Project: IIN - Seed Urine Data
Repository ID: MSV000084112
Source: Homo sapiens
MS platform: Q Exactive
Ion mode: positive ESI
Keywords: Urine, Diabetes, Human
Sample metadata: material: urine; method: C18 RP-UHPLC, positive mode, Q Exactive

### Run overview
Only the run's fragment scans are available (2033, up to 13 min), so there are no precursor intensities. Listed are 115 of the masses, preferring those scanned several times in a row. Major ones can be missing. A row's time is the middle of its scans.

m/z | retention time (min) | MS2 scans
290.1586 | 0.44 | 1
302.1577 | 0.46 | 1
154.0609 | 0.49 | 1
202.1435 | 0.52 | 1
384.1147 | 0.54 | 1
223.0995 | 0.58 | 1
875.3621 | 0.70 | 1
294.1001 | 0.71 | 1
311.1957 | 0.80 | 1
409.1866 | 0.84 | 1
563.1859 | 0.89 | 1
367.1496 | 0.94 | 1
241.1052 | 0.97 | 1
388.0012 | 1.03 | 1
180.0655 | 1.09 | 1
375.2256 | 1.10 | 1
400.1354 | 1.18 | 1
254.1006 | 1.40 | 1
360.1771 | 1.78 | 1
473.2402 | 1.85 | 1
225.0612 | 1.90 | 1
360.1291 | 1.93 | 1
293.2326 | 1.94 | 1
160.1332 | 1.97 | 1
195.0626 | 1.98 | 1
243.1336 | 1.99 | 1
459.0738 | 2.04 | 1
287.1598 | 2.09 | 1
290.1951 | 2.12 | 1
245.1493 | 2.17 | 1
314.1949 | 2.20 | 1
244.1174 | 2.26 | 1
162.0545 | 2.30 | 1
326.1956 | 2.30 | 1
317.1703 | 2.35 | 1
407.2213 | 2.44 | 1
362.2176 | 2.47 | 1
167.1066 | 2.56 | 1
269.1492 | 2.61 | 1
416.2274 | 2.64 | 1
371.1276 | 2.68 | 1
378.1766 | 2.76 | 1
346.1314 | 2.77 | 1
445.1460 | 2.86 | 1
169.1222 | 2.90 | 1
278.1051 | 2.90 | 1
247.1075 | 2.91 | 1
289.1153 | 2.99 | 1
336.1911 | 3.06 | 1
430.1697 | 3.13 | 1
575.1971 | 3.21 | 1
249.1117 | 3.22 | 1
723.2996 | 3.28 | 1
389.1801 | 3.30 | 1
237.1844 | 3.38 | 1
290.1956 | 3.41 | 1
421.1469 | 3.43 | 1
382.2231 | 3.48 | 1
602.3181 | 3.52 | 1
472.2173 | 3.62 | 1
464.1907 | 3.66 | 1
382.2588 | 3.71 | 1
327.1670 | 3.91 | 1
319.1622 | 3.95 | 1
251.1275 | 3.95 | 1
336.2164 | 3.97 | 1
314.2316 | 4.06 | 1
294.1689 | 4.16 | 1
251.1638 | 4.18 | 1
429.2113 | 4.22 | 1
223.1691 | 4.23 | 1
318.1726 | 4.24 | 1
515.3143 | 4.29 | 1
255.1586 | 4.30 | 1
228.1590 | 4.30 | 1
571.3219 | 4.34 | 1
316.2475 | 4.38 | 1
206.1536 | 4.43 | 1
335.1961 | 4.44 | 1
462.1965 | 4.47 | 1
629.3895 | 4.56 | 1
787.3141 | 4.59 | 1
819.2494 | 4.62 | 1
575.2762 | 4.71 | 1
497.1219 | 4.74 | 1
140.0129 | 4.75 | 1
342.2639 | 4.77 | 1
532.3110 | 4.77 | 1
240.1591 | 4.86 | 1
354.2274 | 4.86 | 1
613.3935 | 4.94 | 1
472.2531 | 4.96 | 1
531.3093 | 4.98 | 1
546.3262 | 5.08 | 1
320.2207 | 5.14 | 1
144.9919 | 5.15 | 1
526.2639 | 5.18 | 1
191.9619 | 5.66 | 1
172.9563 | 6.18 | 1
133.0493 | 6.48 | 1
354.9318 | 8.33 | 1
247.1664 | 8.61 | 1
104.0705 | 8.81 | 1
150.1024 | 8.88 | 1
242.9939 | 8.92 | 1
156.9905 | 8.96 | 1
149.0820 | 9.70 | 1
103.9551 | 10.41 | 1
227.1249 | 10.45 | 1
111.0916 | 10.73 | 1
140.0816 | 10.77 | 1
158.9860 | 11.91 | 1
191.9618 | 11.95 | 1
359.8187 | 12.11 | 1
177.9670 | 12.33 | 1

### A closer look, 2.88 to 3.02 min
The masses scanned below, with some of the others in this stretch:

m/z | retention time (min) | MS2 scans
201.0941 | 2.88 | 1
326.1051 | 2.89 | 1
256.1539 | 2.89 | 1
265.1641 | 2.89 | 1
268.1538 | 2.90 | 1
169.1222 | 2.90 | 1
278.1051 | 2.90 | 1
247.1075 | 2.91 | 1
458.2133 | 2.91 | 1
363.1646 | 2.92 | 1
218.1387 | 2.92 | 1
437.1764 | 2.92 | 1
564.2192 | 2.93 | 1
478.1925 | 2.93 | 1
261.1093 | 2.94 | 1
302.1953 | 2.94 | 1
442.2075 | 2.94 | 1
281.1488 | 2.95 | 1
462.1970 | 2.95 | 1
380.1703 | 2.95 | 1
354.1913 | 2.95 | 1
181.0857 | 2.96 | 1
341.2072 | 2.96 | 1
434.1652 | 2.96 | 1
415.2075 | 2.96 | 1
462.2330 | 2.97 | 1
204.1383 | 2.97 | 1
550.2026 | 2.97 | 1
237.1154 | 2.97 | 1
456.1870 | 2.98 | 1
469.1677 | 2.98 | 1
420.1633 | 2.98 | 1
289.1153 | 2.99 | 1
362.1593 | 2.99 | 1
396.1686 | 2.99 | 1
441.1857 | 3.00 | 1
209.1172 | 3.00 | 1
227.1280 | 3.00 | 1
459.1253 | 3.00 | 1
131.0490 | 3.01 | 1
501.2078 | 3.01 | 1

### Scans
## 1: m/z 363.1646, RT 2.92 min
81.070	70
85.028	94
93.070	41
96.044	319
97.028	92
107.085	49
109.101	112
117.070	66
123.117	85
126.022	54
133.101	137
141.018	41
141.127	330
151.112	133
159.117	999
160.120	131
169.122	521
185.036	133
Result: Best ion formula, uncertain: C16H27O9+. (p = 0.59).
Peak assignments: 81.070: C6H9+ | 85.028: C4H5O2+ | 93.070: C7H9+ | 97.028: C5H5O2+ | 107.085: C8H11+ | 109.101: C8H13+ | 117.070: C9H9+ | 123.117: C9H15+ | 133.101: C10H13+ | 141.018: C6H5O4+ | 141.127: C9H17O+ | 151.112: C10H15O+ | 159.117: C12H15+ | 169.122: C10H17O2+

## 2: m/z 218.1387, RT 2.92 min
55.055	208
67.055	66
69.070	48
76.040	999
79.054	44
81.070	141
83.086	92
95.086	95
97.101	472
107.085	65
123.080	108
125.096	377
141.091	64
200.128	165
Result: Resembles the [M+H]+ spectrum of 3-hydroxynonanoyl glycine (CCCCCCC(O)CC(=O)NCC(=O)O, m/z 232.1543); the precursor differs by -CH2. (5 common, 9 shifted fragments) Likely C10H19NO4, observed as [M+H]+. Reads as one CH2 fewer (demethylated form or lower homolog). The link is tentative.
Peak assignments: 55.055: C4H7+ | 67.055: C5H7+ | 69.070: C5H9+ | 76.040: C2H6NO2+ | 79.054: C6H7+ | 81.070: C6H9+ | 83.086: C6H11+ | 95.086: C7H11+ | 97.101: C7H13+ | 107.085: C8H11+ | 125.096: C8H13O+ loss of C2H7NO3 | 200.128: C10H18NO3+ loss of H2O

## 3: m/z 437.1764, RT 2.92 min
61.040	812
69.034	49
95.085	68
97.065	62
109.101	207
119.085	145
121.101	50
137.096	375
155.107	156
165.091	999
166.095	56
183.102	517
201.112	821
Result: Formula candidates: C17H29N2O11+ 0.78. If right, neutral C17H28N2O11, [M+H]+. Under C17H29N2O11+: assigned product ions: 201.112 C10H17O4+, 183.102 C10H15O3+, 165.091 C10H13O2+, 155.107 C9H15O2+, 137.096 C9H13O+, 121.101 C9H13+, 119.085 C9H11+, 109.101 C8H13+, 97.065 C6H9O+, 95.085 C7H11+, 69.034 C4H5O+.

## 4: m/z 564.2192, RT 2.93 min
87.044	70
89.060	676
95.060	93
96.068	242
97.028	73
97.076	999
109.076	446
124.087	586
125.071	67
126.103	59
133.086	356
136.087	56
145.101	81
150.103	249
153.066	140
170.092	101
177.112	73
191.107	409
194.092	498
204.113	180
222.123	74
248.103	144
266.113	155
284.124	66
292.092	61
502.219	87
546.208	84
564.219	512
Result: Formula candidates: C26H34N3O11+ 0.12. Low-mass fragments fit 170.092 C7H12N3O2+, 153.066 C7H9N2O2+, 150.103 C8H12N3+, 145.101 C11H13+, 136.087 C7H10N3+, 133.086 C6H13O3+, 126.103 C6H12N3+, 125.071 C6H9N2O+, 124.087 C6H10N3+, 109.076 C6H9N2+, 97.076 C5H9N2+, 97.028 C5H5O2+, 95.060 C5H7N2+, 89.060 C4H9O2+, 87.044 C4H7O2+. Commonly read as 133.086 (polyethylene glycol unit), 89.060 (polyethylene glycol unit), though other structures fit.

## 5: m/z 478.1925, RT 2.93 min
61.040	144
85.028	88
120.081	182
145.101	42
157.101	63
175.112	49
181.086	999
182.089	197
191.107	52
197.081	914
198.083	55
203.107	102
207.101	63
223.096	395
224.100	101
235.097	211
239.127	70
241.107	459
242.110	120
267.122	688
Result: Low-mass fragments fit 157.101 C12H13+, 120.081 C8H10N+, 85.028 C4H5O2+. Commonly read as 120.081 (phenylalanine immonium), though other structures fit.

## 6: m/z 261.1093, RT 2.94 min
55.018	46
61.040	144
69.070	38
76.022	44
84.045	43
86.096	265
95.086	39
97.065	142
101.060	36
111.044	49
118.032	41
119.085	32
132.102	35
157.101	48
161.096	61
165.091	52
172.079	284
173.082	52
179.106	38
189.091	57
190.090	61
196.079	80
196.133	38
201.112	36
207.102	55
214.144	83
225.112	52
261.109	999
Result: Low-mass fragments fit 132.102 C6H14NO2+, 119.085 C9H11+, 111.044 C6H7O2+, 101.060 C5H9O2+, 97.065 C6H9O+, 95.086 C7H11+, 86.096 C5H12N+, 84.045 C4H6NO+, 69.070 C5H9+, 55.018 C3H3O+. Commonly read as 86.096 (leucine or isoleucine immonium), 84.045 (glutamate or glutamine fragment), though other structures fit.

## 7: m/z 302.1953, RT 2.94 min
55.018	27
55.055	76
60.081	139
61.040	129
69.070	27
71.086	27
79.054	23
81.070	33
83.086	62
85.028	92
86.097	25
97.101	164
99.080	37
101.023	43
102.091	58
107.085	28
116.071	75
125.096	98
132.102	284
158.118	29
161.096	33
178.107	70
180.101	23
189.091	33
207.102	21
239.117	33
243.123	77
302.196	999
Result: Tentatively the lipid CAR 8:1;O (C15H27NO5, [M+H]+). A better scan would help confirm this. (p = 0.55).
Peak assignments: 55.018: C3H3O+ | 55.055: C4H7+ | 60.081: C3H10N+ | 69.070: C5H9+ | 71.086: C5H11+ | 79.054: C6H7+ | 81.070: C6H9+ | 83.086: C6H11+ | 85.028: C4H5O2+ | 86.097: C5H12N+ | 97.101: C7H13+ | 99.080: C6H11O+ | 101.023: C4H5O3+ | 102.091: C5H12NO+ | 107.085: C8H11+ | 116.071: C5H10NO2+ | 125.096: C8H13O+ | 132.102: C6H14NO2+ | 158.118: C8H16NO2+ | 161.096: C11H13O+ | 178.107: C7H16NO4+ | 189.091: C12H13O2+ | 207.102: C12H15O3+ | 243.123: C12H19O5+ loss of C3H9N | 302.196: C15H28NO5+ precursor

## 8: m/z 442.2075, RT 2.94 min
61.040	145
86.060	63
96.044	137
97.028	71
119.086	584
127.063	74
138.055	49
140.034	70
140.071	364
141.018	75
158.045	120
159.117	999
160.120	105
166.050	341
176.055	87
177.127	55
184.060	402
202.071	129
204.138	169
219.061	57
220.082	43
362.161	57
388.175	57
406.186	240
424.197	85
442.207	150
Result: Likely formula C21H31NO9 ([M+H]+, ion C21H32NO9+). (p = 0.97).
Peak assignments: 86.060: C4H8NO+ | 96.044: C5H6NO+ | 97.028: C5H5O2+ | 119.086: C9H11+ | 138.055: C7H8NO2+ | 140.034: C6H6NO3+ | 140.071: C7H10NO2+ | 141.018: C6H5O4+ | 158.045: C6H8NO4+ | 159.117: C12H15+ | 166.050: C8H8NO3+ | 176.055: C6H10NO5+ | 177.127: C12H17O+ | 184.060: C8H10NO4+ | 202.071: C8H12NO5+ | 204.138: C13H18NO+ | 220.082: C8H14NO6+ | 362.161: C19H24NO6+ | 388.175: C21H26NO6+ loss of 3 H2O | 406.186: C21H28NO7+ loss of 2 H2O | 424.197: C21H30NO8+ loss of H2O | 442.207: C21H32NO9+ precursor

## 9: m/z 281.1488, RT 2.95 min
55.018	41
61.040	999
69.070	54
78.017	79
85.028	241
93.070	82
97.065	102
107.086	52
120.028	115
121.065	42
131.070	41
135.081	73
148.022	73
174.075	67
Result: Formula candidates: C14H21N2O4+ 0.29. Low-mass fragments fit 135.081 C9H11O+, 107.086 C8H11+, 97.065 C6H9O+, 93.070 C7H9+, 85.028 C4H5O2+, 69.070 C5H9+.

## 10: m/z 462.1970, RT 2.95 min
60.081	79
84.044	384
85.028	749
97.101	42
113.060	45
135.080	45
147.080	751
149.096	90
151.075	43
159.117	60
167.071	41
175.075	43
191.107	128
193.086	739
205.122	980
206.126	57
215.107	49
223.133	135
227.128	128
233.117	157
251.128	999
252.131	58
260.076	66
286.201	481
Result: Ion formula C20H32NO11+; adduct and structure open. (p = 0.97).
Peak assignments: 85.028: C4H5O2+ | 97.101: C7H13+ | 113.060: C6H9O2+ | 135.080: C9H11O+ | 147.080: C10H11O+ | 149.096: C10H13O+ | 151.075: C9H11O2+ | 159.117: C12H15+ | 167.071: C9H11O3+ | 175.075: C11H11O2+ | 191.107: C12H15O2+ | 193.086: C11H13O3+ | 205.122: C13H17O2+ | 215.107: C14H15O2+ | 223.133: C13H19O3+ | 227.128: C12H19O4+ | 233.117: C14H17O3+ | 251.128: C14H19O4+ | 260.076: C10H14NO7+ | 286.201: C15H28NO4+

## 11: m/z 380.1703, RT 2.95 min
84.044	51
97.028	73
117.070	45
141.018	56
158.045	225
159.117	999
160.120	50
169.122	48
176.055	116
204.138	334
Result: Ion formula C19H26NO7+; adduct and structure open. (p = 0.98).
Peak assignments: 84.044: C4H6NO+ | 97.028: C5H5O2+ | 117.070: C9H9+ | 141.018: C6H5O4+ | 158.045: C6H8NO4+ | 159.117: C12H15+ | 169.122: C10H17O2+ | 176.055: C6H10NO5+ | 204.138: C13H18NO+

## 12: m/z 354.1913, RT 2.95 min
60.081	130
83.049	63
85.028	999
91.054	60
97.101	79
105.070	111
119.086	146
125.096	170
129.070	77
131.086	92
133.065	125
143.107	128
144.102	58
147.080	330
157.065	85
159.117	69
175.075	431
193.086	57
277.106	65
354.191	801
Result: Best ion formula, uncertain: C18H28NO6+. (p = 0.82).
Peak assignments: 60.081: C3H10N+ | 83.049: C5H7O+ | 85.028: C4H5O2+ | 91.054: C7H7+ | 97.101: C7H13+ | 105.070: C8H9+ | 119.086: C9H11+ | 125.096: C8H13O+ | 129.070: C10H9+ | 131.086: C10H11+ | 133.065: C9H9O+ | 143.107: C8H15O2+ | 144.102: C7H14NO2+ | 147.080: C10H11O+ | 157.065: C11H9O+ | 159.117: C12H15+ | 175.075: C11H11O2+ | 193.086: C11H13O3+ | 277.106: C15H17O5+ | 354.191: C18H28NO6+ precursor

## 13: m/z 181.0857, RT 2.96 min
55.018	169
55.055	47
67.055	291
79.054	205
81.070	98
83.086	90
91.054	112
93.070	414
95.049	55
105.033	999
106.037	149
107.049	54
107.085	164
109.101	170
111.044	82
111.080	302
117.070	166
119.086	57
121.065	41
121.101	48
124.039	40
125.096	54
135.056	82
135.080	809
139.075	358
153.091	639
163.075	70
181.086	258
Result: Ion formula C10H13O3+; adduct and structure open. (p = 1.00).
Peak assignments: 55.018: C3H3O+ | 55.055: C4H7+ | 67.055: C5H7+ | 79.054: C6H7+ | 81.070: C6H9+ | 83.086: C6H11+ loss of C4H2O3 | 91.054: C7H7+ loss of C3H6O3 | 93.070: C7H9+ loss of C3H4O3 | 95.049: C6H7O+ loss of C4H6O2 | 105.033: C7H5O+ loss of C3H8O2 | 107.049: C7H7O+ loss of C3H6O2 | 107.085: C8H11+ loss of C2H2O3 | 109.101: C8H13+ loss of C2O3 | 111.044: C6H7O2+ loss of C4H6O | 111.080: C7H11O+ loss of C3H2O2 | 117.070: C9H9+ loss of CH2O2 + H2O | 119.086: C9H11+ loss of CH2O3 | 121.065: C8H9O+ loss of C2H4O2 | 125.096: C8H13O+ loss of C2O2 | 135.080: C9H11O+ loss of CH2O2 | 139.075: C8H11O2+ loss of C2H2O | 153.091: C9H13O2+ loss of CO | 163.075: C10H11O2+ loss of H2O | 181.086: C10H13O3+ precursor

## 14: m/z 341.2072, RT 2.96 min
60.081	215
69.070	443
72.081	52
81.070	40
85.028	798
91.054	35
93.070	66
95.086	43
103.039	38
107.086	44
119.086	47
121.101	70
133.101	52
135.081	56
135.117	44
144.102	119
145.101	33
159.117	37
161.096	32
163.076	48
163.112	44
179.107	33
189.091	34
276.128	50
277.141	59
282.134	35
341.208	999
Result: Likely formula C17H28N2O5 ([M+H]+, ion C17H29N2O5+). (p = 0.71).
Peak assignments: 60.081: C3H10N+ | 69.070: C5H9+ | 72.081: C4H10N+ | 81.070: C6H9+ | 85.028: C4H5O2+ | 91.054: C7H7+ | 93.070: C7H9+ | 95.086: C7H11+ | 103.039: C4H7O3+ | 107.086: C8H11+ | 119.086: C9H11+ | 121.101: C9H13+ | 133.101: C10H13+ | 135.081: C9H11O+ | 135.117: C10H15+ | 144.102: C7H14NO2+ | 145.101: C11H13+ | 159.117: C12H15+ | 161.096: C11H13O+ | 163.076: C10H11O2+ | 163.112: C11H15O+ | 179.107: C11H15O2+ | 282.134: C14H20NO5+ loss of C3H9N | 341.208: C17H29N2O5+ precursor

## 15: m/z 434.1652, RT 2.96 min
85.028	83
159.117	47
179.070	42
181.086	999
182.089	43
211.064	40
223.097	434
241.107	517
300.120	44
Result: Likely formula C18H24O11 ([M+NH4]+, ion C18H28NO11+). (p = 0.97).
Peak assignments: 85.028: C4H5O2+ | 159.117: C12H15+ | 179.070: C10H11O3+ | 181.086: C10H13O3+ | 223.097: C12H15O4+ | 241.107: C12H17O5+

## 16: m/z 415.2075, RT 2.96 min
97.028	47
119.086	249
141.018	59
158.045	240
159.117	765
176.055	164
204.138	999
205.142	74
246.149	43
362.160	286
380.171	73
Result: Formula candidates: C19H31N2O8+ 0.45. Low-mass fragments fit 159.117 C12H15+, 158.045 C6H8NO4+, 119.086 C9H11+.

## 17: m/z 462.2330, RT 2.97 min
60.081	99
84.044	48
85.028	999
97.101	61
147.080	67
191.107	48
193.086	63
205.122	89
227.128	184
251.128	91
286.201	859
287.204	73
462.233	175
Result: Ion formula C21H36NO10+; adduct and structure open. (p = 0.99). Likely class: Fatty Acyls.
Peak assignments: 60.081: C3H10N+ | 84.044: C4H6NO+ | 85.028: C4H5O2+ | 97.101: C7H13+ | 147.080: C10H11O+ | 191.107: C12H15O2+ | 193.086: C11H13O3+ | 205.122: C13H17O2+ | 227.128: C12H19O4+ | 251.128: C14H19O4+ | 286.201: C15H28NO4+ | 462.233: C21H36NO10+ precursor

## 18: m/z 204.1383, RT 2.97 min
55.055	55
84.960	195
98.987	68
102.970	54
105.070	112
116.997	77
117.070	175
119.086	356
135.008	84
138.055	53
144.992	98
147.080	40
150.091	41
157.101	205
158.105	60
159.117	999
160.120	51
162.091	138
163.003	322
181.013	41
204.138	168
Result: Ion formula C13H18NO+; adduct and structure open. (p = 0.99).
Peak assignments: 55.055: C4H7+ | 105.070: C8H9+ loss of C5H9NO | 117.070: C9H9+ loss of C4H9NO | 119.086: C9H11+ loss of C4H7NO | 147.080: C10H11O+ loss of C3H7N | 150.091: C9H12NO+ loss of C4H6 | 157.101: C12H13+ loss of CH5NO | 159.117: C12H15+ loss of CH3NO | 162.091: C10H12NO+ loss of C3H6 | 204.138: C13H18NO+ precursor

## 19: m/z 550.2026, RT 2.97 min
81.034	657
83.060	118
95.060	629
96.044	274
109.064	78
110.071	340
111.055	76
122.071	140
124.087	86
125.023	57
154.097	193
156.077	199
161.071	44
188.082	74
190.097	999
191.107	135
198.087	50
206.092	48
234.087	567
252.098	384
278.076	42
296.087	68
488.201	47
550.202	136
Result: Best ion formula, uncertain: C25H32N3O11+. (p = 0.59).
Peak assignments: 81.034: C5H5O+ | 83.060: C4H7N2+ | 95.060: C5H7N2+ | 96.044: C5H6NO+ | 110.071: C5H8N3+ | 111.055: C5H7N2O+ | 122.071: C6H8N3+ | 124.087: C6H10N3+ | 125.023: C6H5O3+ | 154.097: C7H12N3O+ | 156.077: C6H10N3O2+ | 161.071: C9H9N2O+ | 188.082: C10H10N3O+ | 190.097: C10H12N3O+ | 191.107: C12H15O2+ | 198.087: C8H12N3O3+ | 206.092: C10H12N3O2+ | 234.087: C11H12N3O3+ | 252.098: C11H14N3O4+ | 278.076: C12H12N3O5+ | 296.087: C12H14N3O6+ | 488.201: C24H30N3O8+ loss of CH2O3 | 550.202: C25H32N3O11+ precursor

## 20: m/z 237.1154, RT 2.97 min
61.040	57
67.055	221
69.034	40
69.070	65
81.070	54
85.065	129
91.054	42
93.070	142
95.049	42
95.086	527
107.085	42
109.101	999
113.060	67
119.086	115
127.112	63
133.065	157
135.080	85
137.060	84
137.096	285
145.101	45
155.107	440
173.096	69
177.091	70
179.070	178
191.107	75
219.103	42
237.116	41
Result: Likely formula C10H20O4S ([M+H]+, ion C10H21O4S+). (p = 0.91).
Candidates for C10H20O4S [M+H]+, with the chance of each: C[S+]([O-])CCCCCCC(O)CC(=O)O (in silico) 0.07 | C[S+]([O-])CCCCCC(O)CCC(=O)O (in silico) 0.04 | other 0.89
Peak assignments: 67.055: C5H7+ | 69.034: C4H5O+ | 69.070: C5H9+ | 81.070: C6H9+ | 85.065: C5H9O+ | 91.054: C7H7+ | 93.070: C7H9+ | 95.049: C6H7O+ | 95.086: C7H11+ | 107.085: C8H11+ | 109.101: C8H13+ | 113.060: C6H9O2+ | 119.086: C9H11+ | 127.112: C8H15O+ | 133.065: C9H9O+ | 135.080: C9H11O+ | 137.060: C8H9O2+ | 137.096: C9H13O+ | 155.107: C9H15O2+ | 237.116: C10H21O4S+ precursor

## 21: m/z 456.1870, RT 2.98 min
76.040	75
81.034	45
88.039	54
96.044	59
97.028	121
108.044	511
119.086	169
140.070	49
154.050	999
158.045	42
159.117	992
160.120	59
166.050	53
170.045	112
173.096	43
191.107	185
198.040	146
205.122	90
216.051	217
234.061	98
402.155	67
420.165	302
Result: Formula candidates: C21H30NO10+ 0.53. Under C21H30NO10+: peaks explained: 420.165 C21H26NO8+, 402.155 C21H24NO7+, 234.061 C8H12NO7+, 216.051 C8H10NO6+, 205.122 C13H17O2+, 198.040 C8H8NO5+, 191.107 C12H15O2+, 173.096 C12H13O+, 170.045 C7H8NO4+, 166.050 C8H8NO3+, 159.117 C12H15+, 158.045 C6H8NO4+, 154.050 C7H8NO3+, 119.086 C9H11+, 97.028 C5H5O2+, 81.034 C5H5O+.

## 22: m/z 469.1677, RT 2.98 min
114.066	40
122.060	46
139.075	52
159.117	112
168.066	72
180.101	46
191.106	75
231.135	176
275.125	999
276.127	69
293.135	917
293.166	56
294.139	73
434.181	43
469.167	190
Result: Best ion formula, uncertain: C20H30NaO11+. (p = 0.63).
Peak assignments: 139.075: C8H11O2+ | 159.117: C12H15+ | 191.106: C12H15O2+ | 231.135: C13H20NaO2+ | 275.125: C14H20NaO4+ | 293.135: C14H22NaO5+ | 469.167: C20H30NaO11+ precursor

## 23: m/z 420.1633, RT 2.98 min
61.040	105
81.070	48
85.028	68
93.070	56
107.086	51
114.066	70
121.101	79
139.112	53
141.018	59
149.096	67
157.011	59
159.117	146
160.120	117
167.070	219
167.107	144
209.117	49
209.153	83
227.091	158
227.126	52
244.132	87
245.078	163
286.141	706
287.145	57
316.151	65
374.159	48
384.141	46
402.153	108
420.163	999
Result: Formula candidates: C17H22N7O6+ 0.16. Precursor loses H2O to 402.153, C6H8O6 to 244.132. Low-mass fragments fit 159.117 C12H15+, 149.096 C10H13O+, 141.018 C6H5O4+, 139.112 C9H15O+, 121.101 C9H13+, 114.066 C4H8N3O+, 107.086 C8H11+, 93.070 C7H9+, 85.028 C4H5O2+, 81.070 C6H9+.

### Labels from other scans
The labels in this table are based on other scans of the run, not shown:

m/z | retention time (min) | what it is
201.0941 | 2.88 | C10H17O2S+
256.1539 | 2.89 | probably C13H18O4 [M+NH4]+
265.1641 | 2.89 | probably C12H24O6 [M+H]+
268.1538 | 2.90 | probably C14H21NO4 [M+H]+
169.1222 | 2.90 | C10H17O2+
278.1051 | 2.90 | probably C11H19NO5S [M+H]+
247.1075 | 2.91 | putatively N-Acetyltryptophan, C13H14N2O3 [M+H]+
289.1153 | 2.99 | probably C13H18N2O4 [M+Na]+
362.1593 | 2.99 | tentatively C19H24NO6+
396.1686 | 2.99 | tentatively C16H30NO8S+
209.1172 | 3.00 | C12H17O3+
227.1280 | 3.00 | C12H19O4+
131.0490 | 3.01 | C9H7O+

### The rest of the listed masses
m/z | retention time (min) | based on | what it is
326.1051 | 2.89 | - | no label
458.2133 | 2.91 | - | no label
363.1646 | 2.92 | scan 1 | tentatively C16H27O9+
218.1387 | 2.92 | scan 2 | probably C10H19NO4 [M+H]+
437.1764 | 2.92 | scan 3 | no label
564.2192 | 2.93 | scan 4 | no label
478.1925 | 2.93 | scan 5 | no label
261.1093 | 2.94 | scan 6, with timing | probably [M+Na]+ of the molecule that gives 256.1539 (C13H18O4)
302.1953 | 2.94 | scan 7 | tentatively CAR 8:1;O, C15H27NO5 [M+H]+
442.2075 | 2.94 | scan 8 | probably C21H31NO9 [M+H]+
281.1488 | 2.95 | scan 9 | no label
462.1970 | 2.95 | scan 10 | C20H32NO11+
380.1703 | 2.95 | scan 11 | C19H26NO7+
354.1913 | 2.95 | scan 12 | tentatively C18H28NO6+
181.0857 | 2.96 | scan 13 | C10H13O3+
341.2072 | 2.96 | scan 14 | probably C17H28N2O5 [M+H]+
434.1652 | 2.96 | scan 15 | probably C18H24O11 [M+NH4]+
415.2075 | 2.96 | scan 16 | no label
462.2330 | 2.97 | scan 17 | C21H36NO10+
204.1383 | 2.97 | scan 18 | C13H18NO+
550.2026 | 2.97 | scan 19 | tentatively C25H32N3O11+
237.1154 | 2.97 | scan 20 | probably C10H20O4S [M+H]+
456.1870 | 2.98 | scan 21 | no label
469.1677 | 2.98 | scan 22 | tentatively C20H30NaO11+
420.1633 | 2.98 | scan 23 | no label
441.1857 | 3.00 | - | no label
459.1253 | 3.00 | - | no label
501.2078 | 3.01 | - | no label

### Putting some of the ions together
- At 2.89 min, 2 masses probably come from one molecule, C13H18O4: 256.1539 [M+NH4]+ and 261.1093 [M+Na]+.